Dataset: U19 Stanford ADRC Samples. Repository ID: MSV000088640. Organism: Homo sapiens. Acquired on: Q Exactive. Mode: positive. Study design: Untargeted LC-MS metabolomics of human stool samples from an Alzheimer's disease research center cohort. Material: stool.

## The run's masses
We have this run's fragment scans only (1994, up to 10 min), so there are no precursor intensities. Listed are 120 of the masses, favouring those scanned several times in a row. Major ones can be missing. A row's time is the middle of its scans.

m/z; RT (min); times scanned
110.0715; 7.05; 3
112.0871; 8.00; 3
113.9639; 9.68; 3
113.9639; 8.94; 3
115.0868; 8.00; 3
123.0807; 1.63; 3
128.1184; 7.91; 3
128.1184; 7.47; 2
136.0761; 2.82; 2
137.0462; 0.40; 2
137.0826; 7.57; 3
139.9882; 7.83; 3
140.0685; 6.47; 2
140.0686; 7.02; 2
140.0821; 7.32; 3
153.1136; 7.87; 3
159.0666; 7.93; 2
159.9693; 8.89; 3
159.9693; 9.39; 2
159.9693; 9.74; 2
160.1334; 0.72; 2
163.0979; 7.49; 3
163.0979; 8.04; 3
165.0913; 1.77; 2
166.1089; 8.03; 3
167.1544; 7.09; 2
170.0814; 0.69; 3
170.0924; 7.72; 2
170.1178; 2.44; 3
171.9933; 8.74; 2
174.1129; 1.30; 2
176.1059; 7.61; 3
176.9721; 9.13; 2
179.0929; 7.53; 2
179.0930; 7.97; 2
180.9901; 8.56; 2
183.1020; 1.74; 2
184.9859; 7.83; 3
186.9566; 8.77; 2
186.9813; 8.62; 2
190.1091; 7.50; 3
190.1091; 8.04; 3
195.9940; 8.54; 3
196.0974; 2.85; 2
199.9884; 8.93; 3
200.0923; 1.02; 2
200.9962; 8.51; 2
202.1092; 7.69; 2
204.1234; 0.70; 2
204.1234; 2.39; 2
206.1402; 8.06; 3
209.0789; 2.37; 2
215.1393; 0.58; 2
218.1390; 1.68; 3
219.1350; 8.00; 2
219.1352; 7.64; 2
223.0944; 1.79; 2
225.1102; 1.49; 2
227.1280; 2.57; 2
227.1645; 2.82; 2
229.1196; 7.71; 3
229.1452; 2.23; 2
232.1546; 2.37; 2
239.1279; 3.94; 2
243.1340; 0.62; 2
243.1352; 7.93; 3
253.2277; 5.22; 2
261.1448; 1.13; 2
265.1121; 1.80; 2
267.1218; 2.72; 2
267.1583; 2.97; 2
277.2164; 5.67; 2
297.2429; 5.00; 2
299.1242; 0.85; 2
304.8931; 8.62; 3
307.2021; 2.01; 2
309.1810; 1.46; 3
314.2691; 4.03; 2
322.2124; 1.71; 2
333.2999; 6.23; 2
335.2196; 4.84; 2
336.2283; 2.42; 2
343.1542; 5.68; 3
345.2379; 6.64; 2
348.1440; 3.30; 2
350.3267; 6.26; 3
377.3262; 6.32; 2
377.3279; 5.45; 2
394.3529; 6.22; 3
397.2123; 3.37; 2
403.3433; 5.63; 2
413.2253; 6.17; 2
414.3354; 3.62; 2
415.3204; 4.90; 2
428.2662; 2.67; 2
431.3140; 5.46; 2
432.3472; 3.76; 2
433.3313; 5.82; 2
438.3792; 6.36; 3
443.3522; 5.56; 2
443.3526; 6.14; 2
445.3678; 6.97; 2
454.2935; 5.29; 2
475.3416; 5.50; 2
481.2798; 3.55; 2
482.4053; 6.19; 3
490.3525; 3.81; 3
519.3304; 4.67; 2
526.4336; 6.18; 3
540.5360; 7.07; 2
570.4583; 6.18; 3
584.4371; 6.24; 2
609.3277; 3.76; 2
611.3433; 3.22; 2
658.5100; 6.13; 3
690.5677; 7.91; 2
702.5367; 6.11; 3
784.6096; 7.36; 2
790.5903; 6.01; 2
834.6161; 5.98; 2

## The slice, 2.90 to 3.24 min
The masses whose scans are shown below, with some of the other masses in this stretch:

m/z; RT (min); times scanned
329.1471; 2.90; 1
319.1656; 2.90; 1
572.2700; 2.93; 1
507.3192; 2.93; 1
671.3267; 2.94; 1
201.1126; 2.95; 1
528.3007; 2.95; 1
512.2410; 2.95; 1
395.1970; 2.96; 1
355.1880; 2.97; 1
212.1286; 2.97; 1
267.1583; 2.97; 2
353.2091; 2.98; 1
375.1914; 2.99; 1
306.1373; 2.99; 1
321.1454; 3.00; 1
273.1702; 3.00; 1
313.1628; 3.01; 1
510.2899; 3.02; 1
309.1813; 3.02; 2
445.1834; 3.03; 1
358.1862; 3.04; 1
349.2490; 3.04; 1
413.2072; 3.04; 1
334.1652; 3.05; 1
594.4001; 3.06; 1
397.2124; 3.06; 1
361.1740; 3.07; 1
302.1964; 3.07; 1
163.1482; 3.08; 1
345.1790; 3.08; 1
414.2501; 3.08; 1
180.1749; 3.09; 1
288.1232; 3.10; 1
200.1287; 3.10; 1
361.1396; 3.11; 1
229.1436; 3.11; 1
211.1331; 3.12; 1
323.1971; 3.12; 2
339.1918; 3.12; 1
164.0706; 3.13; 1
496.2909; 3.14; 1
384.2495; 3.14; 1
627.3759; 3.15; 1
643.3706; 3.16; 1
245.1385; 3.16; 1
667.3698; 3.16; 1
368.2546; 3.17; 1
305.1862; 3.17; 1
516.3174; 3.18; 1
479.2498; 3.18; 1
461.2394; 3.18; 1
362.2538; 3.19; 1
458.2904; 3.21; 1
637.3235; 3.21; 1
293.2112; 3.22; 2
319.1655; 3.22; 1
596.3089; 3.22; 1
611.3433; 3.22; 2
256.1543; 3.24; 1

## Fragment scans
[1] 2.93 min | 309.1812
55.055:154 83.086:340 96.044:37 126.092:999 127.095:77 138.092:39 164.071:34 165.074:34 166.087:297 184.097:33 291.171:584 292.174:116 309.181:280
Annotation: Composition C16H25N2O4+; not identified further. A better scan would help confirm this. Estimated probability 0.93.
Peaks:
55.055 C4H7+
83.086 C6H11+
126.092 C7H12NO+ loss of C9H13NO3
166.087 C9H12NO2+ loss of C7H13NO2
291.171 C16H23N2O3+ loss of H2O
309.181 C16H25N2O4+ (precursor)

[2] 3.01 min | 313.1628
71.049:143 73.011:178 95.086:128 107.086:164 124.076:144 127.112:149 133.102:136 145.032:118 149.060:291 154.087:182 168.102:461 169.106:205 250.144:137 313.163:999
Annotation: By mass alone: 154.087 C8H12NO2+, 133.102 C10H13+, 127.112 C8H15O+, 124.076 C7H10NO+, 107.086 C8H11+, 95.086 C7H11+, 71.049 C4H7O+. No formula scored well. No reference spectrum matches.

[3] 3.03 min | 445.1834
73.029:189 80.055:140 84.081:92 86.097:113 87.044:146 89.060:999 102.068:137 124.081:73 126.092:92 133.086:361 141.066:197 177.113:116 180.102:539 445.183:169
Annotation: By mass alone: 141.066 C6H9N2O2+, 133.086 C6H13O3+, 126.092 C7H12NO+, 89.060 C4H9O2+, 87.044 C4H7O2+, 86.097 C5H12N+, 84.081 C5H10N+, 73.029 C3H5O2+. Commonly read as 133.086 (polyethylene glycol unit), 89.060 (polyethylene glycol unit), though other structures fit. Tentative formulas, best first: C20H25N6O6+ 0.42. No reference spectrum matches.

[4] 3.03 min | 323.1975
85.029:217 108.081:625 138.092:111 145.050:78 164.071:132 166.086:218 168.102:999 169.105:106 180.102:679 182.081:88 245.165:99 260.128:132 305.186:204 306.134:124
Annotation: Tentative composition C17H27N2O4+. Estimated probability 0.64.
Peaks:
85.029 C4H5O2+
108.081 C7H10N+
138.092 C8H12NO+ loss of C9H15NO3
145.050 C6H9O4+ loss of C11H18N2
164.071 C9H10NO2+ loss of C8H17NO2
166.086 C9H12NO2+ loss of C8H15NO2
168.102 C9H14NO2+ loss of C8H13NO2
180.102 C10H14NO2+ loss of C7H13NO2
182.081 C9H12NO3+ loss of C8H15NO
245.165 C15H21N2O+ loss of C2H6O3
260.128 C15H18NO3+
305.186 C17H25N2O3+ loss of H2O

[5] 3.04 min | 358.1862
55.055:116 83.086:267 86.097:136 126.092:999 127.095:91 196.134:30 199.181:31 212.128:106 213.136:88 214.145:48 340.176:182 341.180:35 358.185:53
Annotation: Tentative composition C17H28NO7+. A better scan would help confirm this. Estimated probability 0.77.
Peaks:
55.055 C4H7+
83.086 C6H11+
86.097 C5H12N+
126.092 C7H12NO+
212.128 C11H18NO3+ loss of C6H10O4
214.145 C11H20NO3+ loss of C6H8O4
340.176 C17H26NO6+ loss of H2O
358.185 C17H28NO7+ (precursor)

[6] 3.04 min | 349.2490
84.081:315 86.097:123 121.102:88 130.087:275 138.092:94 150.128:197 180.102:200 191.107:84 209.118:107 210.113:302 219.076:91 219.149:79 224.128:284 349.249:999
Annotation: Tentative formulas, best first: C20H33N2O3+ 0.80. Top candidate: [M+H]+ of C20H32N2O3. Assuming C20H33N2O3+: fragments: 224.128 C12H18NO3+, 219.149 C13H19N2O+, 210.113 C11H16NO3+, 209.118 C12H17O3+, 191.107 C12H15O2+, 180.102 C10H14NO2+, 150.128 C10H16N+, 138.092 C8H12NO+, 130.087 C6H12NO2+, 121.102 C9H13+, 86.097 C5H12N+, 84.081 C5H10N+. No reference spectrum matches.

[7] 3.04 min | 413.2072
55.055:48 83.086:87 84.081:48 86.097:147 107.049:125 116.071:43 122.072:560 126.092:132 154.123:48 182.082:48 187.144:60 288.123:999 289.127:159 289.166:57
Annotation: Tentative composition C23H29N2O5+. Estimated probability 0.58.
Peaks:
55.055 C4H7+
83.086 C6H11+
84.081 C5H10N+
86.097 C5H12N+
107.049 C7H7O+
116.071 C5H10NO2+
126.092 C7H12NO+
154.123 C9H16NO+
182.082 C9H12NO3+
187.144 C9H19N2O2+
288.123 C16H18NO4+ loss of C7H11NO

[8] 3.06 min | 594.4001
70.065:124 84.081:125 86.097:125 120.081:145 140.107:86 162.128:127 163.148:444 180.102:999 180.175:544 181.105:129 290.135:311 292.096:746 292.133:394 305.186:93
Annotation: Tentative composition C33H56NO8+. The call may need more than this one scan. Estimated probability 0.66.
Peaks:
162.128 C11H16N+
163.148 C12H19+
180.102 C10H14NO2+
180.175 C12H22N+
292.096 C18H14NO3+
292.133 C19H18NO2+

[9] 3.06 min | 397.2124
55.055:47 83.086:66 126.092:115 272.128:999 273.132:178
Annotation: Tentative composition C23H29N2O4+. Estimated probability 0.67.
Peaks:
55.055 C4H7+
83.086 C6H11+
126.092 C7H12NO+
272.128 C16H18NO3+ loss of C7H11NO

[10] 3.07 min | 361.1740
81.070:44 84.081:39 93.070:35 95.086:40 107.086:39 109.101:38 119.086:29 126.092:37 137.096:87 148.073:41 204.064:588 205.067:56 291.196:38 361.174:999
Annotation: By mass alone: 137.096 C9H13O+, 126.092 C7H12NO+, 119.086 C9H11+, 109.101 C8H13+, 107.086 C8H11+, 95.086 C7H11+, 93.070 C7H9+, 84.081 C5H10N+, 81.070 C6H9+. No formula scored well. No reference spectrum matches.

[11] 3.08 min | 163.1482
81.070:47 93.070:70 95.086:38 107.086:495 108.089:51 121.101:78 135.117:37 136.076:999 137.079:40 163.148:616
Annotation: Composition C12H19+; not identified further.

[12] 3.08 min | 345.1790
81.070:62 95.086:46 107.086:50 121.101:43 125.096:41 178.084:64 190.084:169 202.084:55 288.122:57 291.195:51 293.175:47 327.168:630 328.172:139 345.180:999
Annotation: Losses from the precursor: H2O to 327.168. By mass alone: 125.096 C8H13O+, 121.101 C9H13+, 107.086 C8H11+, 95.086 C7H11+, 81.070 C6H9+. Tentative formulas, best first: C17H26N2NaO4+ 0.27. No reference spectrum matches.

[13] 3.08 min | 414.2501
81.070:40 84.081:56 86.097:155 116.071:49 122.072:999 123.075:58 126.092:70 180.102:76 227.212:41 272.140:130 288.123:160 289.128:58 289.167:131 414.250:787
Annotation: By mass alone: 126.092 C7H12NO+, 122.072 C6H8N3+, 86.097 C5H12N+, 84.081 C5H10N+. Commonly read as 86.097 (leucine or isoleucine immonium), though other structures fit. Tentative formulas, best first: C22H32N5O3+ 0.49. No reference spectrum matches.

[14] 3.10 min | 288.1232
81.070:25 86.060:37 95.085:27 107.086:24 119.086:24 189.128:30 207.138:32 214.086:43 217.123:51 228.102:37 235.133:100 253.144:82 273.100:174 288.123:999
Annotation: Tentative composition C16H18NO4+. Estimated probability 0.82.
Peaks:
81.070 C6H9+
86.060 C4H8NO+
95.085 C7H11+ loss of C9H7NO4
107.086 C8H11+ loss of C8H7NO4
119.086 C9H11+ loss of C7H7NO4
189.128 C13H17O+ loss of C3HNO3
214.086 C13H12NO2+ loss of C3H6O2
217.123 C14H17O2+ loss of C2HNO2
228.102 C14H14NO2+ loss of C2H4O2
273.100 C15H15NO4+•
288.123 C16H18NO4+ (precursor)

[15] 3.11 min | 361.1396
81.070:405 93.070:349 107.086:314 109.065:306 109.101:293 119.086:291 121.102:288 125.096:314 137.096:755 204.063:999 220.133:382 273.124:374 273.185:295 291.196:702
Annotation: By mass alone: 137.096 C9H13O+, 125.096 C8H13O+, 121.102 C9H13+, 119.086 C9H11+, 109.101 C8H13+, 109.065 C7H9O+, 107.086 C8H11+, 93.070 C7H9+, 81.070 C6H9+. No formula scored well. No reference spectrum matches.

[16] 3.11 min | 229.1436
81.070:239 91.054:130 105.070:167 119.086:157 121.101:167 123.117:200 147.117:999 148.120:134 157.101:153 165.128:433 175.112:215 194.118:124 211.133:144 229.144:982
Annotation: Tentative: FA 12:2;O2 (C12H20O4, [M+H]+). Compound class: fatty acid.
Peaks:
81.070 C6H9+ loss of C6H12O4
91.054 C7H7+
105.070 C8H9+
119.086 C9H11+
121.101 C9H13+ loss of C3H8O4
123.117 C9H15+ loss of C3H6O4
147.117 C11H15+
157.101 C12H13+
165.128 C11H17O+ loss of CH2O2 + H2O
175.112 C12H15O+ loss of 3 H2O
229.144 C12H21O4+ (precursor)

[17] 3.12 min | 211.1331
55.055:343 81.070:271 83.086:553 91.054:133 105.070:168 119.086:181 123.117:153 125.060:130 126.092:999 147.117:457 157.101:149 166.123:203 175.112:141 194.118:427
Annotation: Composition C12H19O3+; not identified further. Estimated probability 1.00.
Peaks:
55.055 C4H7+ loss of C8H12O3
81.070 C6H9+ loss of C6H10O3
83.086 C6H11+ loss of C6H8O3
91.054 C7H7+ loss of C5H12O3
105.070 C8H9+ loss of C4H10O3
119.086 C9H11+ loss of C3H8O3
123.117 C9H15+ loss of C3H4O3
125.060 C7H9O2+ loss of C5H10O
147.117 C11H15+ loss of CH2O2 + H2O
157.101 C12H13+ loss of 3 H2O
175.112 C12H15O+ loss of 2 H2O

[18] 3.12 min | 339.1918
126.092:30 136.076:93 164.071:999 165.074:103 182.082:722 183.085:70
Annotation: Tentative formulas, best first: C17H27N2O5+ 0.81. Assuming C17H27N2O5+: assigned product ions: 182.082 C9H12NO3+, 164.071 C9H10NO2+, 136.076 C8H10NO+. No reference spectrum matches.

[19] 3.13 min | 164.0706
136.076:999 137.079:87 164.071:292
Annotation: Composition C9H10NO2+; not identified further. A better scan would help confirm this. Estimated probability 0.93.
Peaks:
136.076 C8H10NO+ loss of CO
164.071 C9H10NO2+ (precursor)

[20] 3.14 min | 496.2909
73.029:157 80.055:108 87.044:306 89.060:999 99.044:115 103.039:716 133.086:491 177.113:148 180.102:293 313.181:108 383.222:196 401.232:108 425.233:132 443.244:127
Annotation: Tentative composition C26H42NO8+. Estimated probability 0.59.
Peaks:
73.029 C3H5O2+
87.044 C4H7O2+
89.060 C4H9O2+
99.044 C5H7O2+
103.039 C4H7O3+
133.086 C6H13O3+
177.113 C8H17O4+
180.102 C10H14NO2+
383.222 C24H31O4+
401.232 C24H33O5+
425.233 C26H33O5+
443.244 C26H35O6+ loss of 2 H2O + NH3

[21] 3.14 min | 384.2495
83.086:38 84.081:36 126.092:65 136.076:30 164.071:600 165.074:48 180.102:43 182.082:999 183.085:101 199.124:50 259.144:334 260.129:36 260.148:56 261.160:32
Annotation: Tentative composition C19H34N3O5+. A better scan would help confirm this. Estimated probability 0.73.
Peaks:
126.092 C7H12NO+
164.071 C9H10NO2+
180.102 C10H14NO2+
182.082 C9H12NO3+
199.124 C13H15N2+

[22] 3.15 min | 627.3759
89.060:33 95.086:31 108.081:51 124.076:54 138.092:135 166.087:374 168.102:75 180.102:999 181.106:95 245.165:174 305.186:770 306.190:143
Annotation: By mass alone: 138.092 C8H12NO+, 124.076 C7H10NO+, 108.081 C7H10N+. Tentative formulas, best first: C34H51N4O7+ 0.21. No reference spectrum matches.

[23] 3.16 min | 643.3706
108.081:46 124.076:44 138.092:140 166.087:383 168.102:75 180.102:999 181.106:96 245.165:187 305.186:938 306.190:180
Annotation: By mass alone: 138.092 C8H12NO+. Tentative formulas, best first: C34H51N4O8+ 0.16. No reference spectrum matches.

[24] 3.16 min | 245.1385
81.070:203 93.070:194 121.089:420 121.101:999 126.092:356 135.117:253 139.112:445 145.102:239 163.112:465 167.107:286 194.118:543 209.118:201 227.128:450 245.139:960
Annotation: Losses from the precursor: H2O to 227.128, 2 H2O to 209.118. By mass alone: 139.112 C9H15O+, 135.117 C10H15+, 126.092 C7H12NO+, 121.101 C9H13+, 93.070 C7H9+, 81.070 C6H9+. No formula scored well. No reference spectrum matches.

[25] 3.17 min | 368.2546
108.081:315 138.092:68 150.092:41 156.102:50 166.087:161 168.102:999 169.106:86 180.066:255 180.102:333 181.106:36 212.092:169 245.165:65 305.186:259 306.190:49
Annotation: Tentative composition C19H34N3O4+. Estimated probability 0.56.
Peaks:
108.081 C7H10N+
138.092 C8H12NO+
150.092 C9H12NO+
156.102 C8H14NO2+
166.087 C9H12NO2+
168.102 C9H14NO2+
180.066 C9H10NO3+ loss of C10H24N2O
180.102 C10H14NO2+ loss of C9H20N2O2
212.092 C10H14NO4+ loss of C9H20N2
305.186 C17H25N2O3+

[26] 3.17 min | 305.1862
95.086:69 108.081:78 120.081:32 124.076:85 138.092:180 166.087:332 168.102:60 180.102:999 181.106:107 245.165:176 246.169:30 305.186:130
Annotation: Composition C17H25N2O3+; not identified further. Estimated probability 0.98.
Peaks:
95.086 C7H11+
108.081 C7H10N+ loss of C10H15NO3
124.076 C7H10NO+ loss of C10H15NO2
138.092 C8H12NO+ loss of C9H13NO2
166.087 C9H12NO2+ loss of C8H13NO
168.102 C9H14NO2+ loss of C8H11NO
180.102 C10H14NO2+ loss of C7H11NO
245.165 C15H21N2O+ loss of C2H4O2
305.186 C17H25N2O3+ (precursor)

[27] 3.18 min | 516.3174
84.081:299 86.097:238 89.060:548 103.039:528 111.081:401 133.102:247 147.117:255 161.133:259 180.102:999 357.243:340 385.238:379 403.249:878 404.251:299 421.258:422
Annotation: Tentative composition C26H46NO9+. Estimated probability 0.61.
Peaks:
89.060 C4H9O2+
103.039 C4H7O3+
111.081 C7H11O+
133.102 C10H13+
147.117 C11H15+
161.133 C12H17+
180.102 C10H14NO2+
357.243 C23H33O3+
385.238 C24H33O4+
403.249 C24H35O5+
421.258 C24H37O6+

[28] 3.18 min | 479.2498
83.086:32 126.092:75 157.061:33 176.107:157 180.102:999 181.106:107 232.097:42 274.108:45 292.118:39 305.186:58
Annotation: By mass alone: 126.092 C7H12NO+. Tentative formulas, best first: C23H35N4O7+ 0.12. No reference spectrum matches.

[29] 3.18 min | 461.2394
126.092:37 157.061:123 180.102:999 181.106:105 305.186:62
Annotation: Tentative formulas, best first: C23H33N4O6+ 0.56. Top candidate: [M+H]+ of C23H32N4O6. Assuming C23H33N4O6+: fragment formulas: 305.186 C17H25N2O3+, 180.102 C10H14NO2+, 157.061 C6H9N2O3+. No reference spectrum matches.

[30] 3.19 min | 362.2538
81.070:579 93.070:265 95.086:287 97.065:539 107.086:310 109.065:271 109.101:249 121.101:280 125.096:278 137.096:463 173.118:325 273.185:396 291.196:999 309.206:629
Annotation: Likely formula C18H32O6 ([M+NH4]+, ion C18H36NO6+). Estimated probability 0.98.
Peaks:
81.070 C6H9+
93.070 C7H9+
95.086 C7H11+
97.065 C6H9O+
107.086 C8H11+
109.065 C7H9O+
109.101 C8H13+
121.101 C9H13+
125.096 C8H13O+
137.096 C9H13O+
173.118 C9H17O3+ loss of C9H19NO3
273.185 C18H25O2+
291.196 C18H27O3+
309.206 C18H29O4+ loss of 2 H2O + NH3
Ranked candidates for C18H32O6 [M+NH4]+:
13% delta14-10-PhytoF, CCC(O)C=CC1OC(C(O)CCCCCCCC(=O)O)CC1O
9% delta14-9-PhytoF, CCC(O)C=CC(O)C1CC(O)C(CCCCCCCC(=O)O)O1
4% delta10-13-PhytoF, CCC1OC(C(O)C=CC(O)CCCCCCCC(=O)O)CC1O
4% FA 18:2+4O, CCC(O)C1CC(O)C(C=CC(O)CCCCCCCC(=O)O)O1
70% not listed

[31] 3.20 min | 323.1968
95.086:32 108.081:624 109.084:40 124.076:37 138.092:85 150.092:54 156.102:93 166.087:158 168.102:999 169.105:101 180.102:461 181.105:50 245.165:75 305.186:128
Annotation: Tentative composition C17H27N2O4+. Estimated probability 0.64.
Peaks:
108.081 C7H10N+
138.092 C8H12NO+ loss of C9H15NO3
150.092 C9H12NO+ loss of C8H15NO3
156.102 C8H14NO2+ loss of C9H13NO2
166.087 C9H12NO2+ loss of C8H15NO2
168.102 C9H14NO2+ loss of C8H13NO2
180.102 C10H14NO2+ loss of C7H13NO2
245.165 C15H21N2O+ loss of C2H6O3
305.186 C17H25N2O3+ loss of H2O

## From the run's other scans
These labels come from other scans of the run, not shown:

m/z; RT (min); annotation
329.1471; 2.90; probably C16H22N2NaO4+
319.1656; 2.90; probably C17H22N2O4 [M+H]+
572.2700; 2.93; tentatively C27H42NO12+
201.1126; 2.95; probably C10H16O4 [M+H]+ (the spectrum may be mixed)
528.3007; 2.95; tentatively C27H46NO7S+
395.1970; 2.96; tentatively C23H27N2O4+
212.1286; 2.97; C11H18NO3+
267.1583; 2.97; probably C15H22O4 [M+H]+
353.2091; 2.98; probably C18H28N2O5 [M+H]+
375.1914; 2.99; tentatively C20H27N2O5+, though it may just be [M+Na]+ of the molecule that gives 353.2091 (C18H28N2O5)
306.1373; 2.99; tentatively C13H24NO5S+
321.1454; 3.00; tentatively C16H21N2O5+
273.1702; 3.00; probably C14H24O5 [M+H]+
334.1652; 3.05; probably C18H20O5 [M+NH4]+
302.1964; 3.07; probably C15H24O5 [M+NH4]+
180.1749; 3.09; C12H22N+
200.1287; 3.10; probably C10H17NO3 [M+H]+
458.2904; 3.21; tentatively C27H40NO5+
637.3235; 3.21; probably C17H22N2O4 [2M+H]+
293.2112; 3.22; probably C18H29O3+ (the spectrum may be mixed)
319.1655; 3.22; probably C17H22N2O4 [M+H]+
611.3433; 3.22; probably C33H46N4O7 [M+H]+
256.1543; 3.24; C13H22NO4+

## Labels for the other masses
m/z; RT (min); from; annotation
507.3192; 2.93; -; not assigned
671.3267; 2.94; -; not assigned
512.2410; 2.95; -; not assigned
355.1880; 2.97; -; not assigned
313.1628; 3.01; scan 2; not assigned
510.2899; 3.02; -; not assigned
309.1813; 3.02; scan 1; probably C16H25N2O4+
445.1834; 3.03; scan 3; not assigned
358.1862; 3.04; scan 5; tentatively C17H28NO7+
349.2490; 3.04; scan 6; not assigned
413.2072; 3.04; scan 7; tentatively C23H29N2O5+
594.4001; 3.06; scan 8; tentatively C33H56NO8+
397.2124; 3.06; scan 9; tentatively C23H29N2O4+
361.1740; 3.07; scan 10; not assigned
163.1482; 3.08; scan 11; probably C12H19+
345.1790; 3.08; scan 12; not assigned
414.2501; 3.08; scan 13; not assigned
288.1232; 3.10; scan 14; tentatively C16H18NO4+
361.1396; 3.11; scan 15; not assigned
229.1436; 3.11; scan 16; tentatively FA 12:2;O2 or an isomer, C12H20O4 [M+H]+
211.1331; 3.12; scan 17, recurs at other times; C12H19O3+ (perhaps background, or a peak's tail)
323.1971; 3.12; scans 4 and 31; tentatively C17H27N2O4+
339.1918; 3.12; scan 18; not assigned
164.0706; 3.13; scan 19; probably C9H10NO2+
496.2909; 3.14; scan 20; tentatively C26H42NO8+
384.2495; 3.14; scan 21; tentatively C19H34N3O5+
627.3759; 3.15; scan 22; not assigned
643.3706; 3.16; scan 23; not assigned
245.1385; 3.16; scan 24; not assigned
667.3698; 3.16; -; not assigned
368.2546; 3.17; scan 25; tentatively C19H34N3O4+
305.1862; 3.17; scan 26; C17H25N2O3+
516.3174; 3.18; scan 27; tentatively C26H46NO9+
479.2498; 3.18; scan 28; not assigned
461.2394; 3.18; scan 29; not assigned
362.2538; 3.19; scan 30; probably C18H32O6 [M+NH4]+
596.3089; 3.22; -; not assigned